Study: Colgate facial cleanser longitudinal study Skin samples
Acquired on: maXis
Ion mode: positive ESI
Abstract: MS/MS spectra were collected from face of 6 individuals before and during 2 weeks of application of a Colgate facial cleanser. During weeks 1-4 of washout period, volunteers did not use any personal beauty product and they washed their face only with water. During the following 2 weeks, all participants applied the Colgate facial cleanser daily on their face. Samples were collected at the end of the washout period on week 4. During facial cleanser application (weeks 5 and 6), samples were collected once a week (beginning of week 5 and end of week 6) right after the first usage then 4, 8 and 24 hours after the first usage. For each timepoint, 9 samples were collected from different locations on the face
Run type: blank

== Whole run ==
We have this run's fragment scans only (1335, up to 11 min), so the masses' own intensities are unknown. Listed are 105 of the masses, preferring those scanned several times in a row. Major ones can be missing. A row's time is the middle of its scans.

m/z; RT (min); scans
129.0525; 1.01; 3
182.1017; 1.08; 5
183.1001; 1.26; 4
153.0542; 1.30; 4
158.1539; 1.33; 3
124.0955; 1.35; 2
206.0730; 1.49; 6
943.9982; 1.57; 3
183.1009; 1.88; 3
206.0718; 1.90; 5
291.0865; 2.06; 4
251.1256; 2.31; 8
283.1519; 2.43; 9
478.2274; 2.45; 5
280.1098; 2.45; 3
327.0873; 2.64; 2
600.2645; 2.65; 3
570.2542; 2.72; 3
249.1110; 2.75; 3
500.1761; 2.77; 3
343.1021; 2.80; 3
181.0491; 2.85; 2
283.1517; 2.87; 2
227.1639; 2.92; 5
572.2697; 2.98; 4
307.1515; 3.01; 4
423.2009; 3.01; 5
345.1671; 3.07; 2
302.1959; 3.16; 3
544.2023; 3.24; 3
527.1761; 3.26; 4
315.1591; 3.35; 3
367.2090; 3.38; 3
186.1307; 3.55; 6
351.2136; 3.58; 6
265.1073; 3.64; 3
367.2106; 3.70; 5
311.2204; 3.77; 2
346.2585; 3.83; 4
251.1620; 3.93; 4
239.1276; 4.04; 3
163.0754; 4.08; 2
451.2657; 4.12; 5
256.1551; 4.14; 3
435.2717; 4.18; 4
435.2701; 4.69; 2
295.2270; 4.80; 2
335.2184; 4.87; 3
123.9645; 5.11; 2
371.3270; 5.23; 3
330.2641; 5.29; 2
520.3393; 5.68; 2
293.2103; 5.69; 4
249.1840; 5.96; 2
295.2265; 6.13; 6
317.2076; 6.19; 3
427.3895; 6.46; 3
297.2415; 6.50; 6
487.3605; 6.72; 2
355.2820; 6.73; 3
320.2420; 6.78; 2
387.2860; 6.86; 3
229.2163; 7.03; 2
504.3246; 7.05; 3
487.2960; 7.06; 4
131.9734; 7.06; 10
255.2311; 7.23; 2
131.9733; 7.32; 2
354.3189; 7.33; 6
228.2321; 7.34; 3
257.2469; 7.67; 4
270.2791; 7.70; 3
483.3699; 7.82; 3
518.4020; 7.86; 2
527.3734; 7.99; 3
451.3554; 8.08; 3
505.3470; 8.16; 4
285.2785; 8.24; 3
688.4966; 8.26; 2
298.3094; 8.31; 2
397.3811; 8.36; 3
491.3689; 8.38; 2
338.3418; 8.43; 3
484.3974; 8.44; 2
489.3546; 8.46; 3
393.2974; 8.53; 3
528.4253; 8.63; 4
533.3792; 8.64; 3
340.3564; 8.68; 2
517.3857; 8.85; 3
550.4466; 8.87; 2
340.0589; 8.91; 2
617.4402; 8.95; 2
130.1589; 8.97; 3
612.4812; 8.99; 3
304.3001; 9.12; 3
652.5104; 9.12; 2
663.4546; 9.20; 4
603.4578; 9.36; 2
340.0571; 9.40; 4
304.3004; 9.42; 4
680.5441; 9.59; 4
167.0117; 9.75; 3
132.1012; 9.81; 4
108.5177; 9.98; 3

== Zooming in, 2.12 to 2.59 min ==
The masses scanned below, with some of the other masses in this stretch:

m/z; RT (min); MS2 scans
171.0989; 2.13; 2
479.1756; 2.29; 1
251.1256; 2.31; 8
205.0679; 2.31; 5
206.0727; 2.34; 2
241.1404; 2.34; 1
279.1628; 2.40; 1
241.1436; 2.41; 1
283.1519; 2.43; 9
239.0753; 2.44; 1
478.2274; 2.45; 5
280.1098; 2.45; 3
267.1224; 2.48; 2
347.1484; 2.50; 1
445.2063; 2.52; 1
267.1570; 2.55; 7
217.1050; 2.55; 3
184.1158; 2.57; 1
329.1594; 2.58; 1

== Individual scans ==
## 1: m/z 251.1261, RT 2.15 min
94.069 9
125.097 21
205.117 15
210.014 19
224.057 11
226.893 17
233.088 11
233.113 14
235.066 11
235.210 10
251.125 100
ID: Tentative composition C12H20NaO4+. This scan alone may not settle the call.

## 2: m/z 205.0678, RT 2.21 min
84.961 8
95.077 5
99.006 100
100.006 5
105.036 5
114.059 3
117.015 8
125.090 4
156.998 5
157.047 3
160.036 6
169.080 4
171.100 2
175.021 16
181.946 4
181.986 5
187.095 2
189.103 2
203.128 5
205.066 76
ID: Tentative composition C6H14NaO6+. Confidence 0.66.
Annotated peaks: 205.066 = precursor | 175.021 = C4H8NaO6+ (C2H6 lost) | 117.015 = C2H6NaO4+ (C4H8O2 lost) | 99.006 = C2H4NaO3+

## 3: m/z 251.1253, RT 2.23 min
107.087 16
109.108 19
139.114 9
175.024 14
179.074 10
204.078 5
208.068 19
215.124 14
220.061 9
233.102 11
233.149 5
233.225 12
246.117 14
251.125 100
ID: Tentative composition C12H20NaO4+. This scan alone may not settle the call.

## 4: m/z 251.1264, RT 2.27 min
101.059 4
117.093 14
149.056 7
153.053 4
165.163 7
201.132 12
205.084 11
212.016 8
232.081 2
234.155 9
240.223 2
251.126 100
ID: Tentative composition C12H20NaO4+. This scan alone may not settle the call.

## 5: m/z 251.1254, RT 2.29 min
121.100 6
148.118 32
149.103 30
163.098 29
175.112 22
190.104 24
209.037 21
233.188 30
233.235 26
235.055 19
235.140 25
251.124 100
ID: Tentative composition C12H20NaO4+. This scan alone may not settle the call.

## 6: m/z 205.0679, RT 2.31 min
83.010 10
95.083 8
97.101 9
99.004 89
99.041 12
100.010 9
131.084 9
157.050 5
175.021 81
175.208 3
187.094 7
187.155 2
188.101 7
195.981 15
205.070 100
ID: Candidate ion formulas, none certain: C6H14NaO6+, score 0.12. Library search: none.

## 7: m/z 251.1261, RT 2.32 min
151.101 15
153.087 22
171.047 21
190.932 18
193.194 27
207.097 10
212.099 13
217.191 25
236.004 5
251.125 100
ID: Tentative composition C12H20NaO4+. This scan alone may not settle the call.

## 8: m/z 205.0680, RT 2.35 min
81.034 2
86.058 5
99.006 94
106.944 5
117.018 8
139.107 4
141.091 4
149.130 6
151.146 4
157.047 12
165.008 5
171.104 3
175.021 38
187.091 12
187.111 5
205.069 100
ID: Tentative composition C6H14NaO6+. Another ion of the same compound would help confirm this. Confidence 0.61.
Annotated peaks: 205.069 = precursor | 175.021 = C4H8NaO6+ (C2H6 lost) | 157.047 = C5H10NaO4+ (CH4O2 lost) | 117.018 = C4H5O4+ | 99.006 = C2H4NaO3+

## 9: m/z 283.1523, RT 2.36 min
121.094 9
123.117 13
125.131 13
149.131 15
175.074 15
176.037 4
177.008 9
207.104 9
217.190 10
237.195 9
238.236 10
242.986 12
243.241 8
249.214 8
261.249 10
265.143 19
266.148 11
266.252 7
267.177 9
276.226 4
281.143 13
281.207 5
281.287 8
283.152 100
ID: Tentative composition C15H23O5+. This scan alone may not settle the call.

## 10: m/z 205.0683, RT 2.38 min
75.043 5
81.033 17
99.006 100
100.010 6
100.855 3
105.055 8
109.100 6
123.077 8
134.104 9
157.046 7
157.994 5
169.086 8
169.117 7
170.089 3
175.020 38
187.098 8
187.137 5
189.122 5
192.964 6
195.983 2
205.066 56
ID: Tentative composition C6H14NaO6+. Another ion of the same compound would help confirm this. Confidence 0.63.
Annotated peaks: 205.066 = precursor | 175.020 = C4H8NaO6+ (C2H6 lost) | 157.046 = C5H10NaO4+ (CH4O2 lost) | 105.055 = C4H9O3+ | 99.006 = C2H4NaO3+ | 81.033 = C5H5O+ | 75.043 = C3H7O2+

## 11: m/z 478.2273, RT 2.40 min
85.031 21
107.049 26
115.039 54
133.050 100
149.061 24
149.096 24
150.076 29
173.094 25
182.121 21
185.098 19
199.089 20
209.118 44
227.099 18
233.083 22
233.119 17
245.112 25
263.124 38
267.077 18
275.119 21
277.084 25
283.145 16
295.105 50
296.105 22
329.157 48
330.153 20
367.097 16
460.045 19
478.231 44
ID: Ion formula C21H36NO11+; adduct and structure open.

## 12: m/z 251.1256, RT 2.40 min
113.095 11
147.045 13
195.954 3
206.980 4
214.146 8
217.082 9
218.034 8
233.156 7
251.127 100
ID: Tentative composition C12H20NaO4+. This scan alone may not settle the call.

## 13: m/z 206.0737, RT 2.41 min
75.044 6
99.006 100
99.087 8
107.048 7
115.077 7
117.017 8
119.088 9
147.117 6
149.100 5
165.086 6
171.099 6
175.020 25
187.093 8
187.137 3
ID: No formula scored well. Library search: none.

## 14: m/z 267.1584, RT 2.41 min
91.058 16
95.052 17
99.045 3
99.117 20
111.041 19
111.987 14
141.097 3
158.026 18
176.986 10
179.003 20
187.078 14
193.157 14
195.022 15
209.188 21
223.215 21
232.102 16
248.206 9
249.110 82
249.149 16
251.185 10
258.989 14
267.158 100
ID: Tentative composition C15H23O4+. This scan alone may not settle the call. Some main peaks are unassigned, so the spectrum may be mixed.

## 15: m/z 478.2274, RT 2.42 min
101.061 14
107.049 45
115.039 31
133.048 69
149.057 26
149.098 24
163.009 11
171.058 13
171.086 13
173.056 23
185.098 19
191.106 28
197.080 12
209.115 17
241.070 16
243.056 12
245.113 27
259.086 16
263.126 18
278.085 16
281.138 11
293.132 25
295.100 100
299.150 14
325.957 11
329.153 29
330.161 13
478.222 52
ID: Low-mass fragments fit 171.086 C6H11N4O2+, 115.039 C5H7O3+. No formula scored well. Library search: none.

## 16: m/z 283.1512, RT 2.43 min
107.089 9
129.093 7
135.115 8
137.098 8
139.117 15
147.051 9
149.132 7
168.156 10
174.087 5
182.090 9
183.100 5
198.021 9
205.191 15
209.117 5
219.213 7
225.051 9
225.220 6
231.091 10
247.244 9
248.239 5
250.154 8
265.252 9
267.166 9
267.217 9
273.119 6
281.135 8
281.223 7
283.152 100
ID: Tentative composition C15H23O5+. This scan alone may not settle the call.

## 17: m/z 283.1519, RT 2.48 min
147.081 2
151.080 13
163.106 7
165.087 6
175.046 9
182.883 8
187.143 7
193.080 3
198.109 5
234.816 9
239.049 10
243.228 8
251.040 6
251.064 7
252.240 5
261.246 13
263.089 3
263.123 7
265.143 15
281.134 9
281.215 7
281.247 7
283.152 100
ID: Tentative composition C15H23O5+. This scan alone may not settle the call.

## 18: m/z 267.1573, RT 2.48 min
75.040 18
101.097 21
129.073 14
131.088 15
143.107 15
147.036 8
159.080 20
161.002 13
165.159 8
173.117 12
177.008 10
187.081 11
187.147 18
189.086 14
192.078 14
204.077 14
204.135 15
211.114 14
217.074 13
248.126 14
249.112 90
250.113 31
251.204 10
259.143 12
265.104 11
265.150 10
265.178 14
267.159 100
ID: Tentative composition C15H23O4+. This scan alone may not settle the call.

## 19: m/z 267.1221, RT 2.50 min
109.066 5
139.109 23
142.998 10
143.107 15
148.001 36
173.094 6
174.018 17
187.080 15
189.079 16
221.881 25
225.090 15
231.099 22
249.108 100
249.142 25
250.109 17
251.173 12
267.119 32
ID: Ion formula C14H19O5+; adduct and structure open. This scan alone may not settle the call.

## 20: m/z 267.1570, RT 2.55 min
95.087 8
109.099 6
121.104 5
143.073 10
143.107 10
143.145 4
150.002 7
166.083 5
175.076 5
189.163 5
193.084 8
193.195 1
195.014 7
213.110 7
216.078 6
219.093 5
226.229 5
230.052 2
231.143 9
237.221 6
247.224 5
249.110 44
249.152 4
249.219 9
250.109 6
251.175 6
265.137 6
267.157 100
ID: Tentative composition C15H23O4+. This scan alone may not settle the call.

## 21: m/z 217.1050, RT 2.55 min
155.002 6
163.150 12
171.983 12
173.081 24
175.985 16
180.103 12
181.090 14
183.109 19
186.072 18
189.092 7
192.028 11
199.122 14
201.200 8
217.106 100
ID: Tentative composition C10H17O5+. This scan alone may not settle the call.

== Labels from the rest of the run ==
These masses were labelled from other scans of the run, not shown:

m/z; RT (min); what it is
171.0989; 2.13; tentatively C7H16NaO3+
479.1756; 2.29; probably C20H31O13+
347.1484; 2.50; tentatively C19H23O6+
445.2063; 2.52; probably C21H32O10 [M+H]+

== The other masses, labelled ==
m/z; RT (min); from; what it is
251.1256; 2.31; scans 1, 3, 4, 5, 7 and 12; tentatively C12H20NaO4+
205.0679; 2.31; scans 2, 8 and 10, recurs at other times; tentatively C6H14NaO6+ (perhaps background, or a peak's tail)
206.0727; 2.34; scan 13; unknown
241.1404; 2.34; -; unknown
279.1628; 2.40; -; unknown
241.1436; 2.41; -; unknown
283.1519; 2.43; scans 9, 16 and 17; tentatively C15H23O5+
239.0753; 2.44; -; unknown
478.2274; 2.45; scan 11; probably C21H36NO11+
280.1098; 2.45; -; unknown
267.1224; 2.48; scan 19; probably C14H19O5+
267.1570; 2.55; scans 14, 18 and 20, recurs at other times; tentatively C15H23O4+ (the spectrum may be mixed) (perhaps background, or a peak's tail)
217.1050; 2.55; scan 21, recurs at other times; tentatively C10H17O5+ (perhaps background, or a peak's tail)
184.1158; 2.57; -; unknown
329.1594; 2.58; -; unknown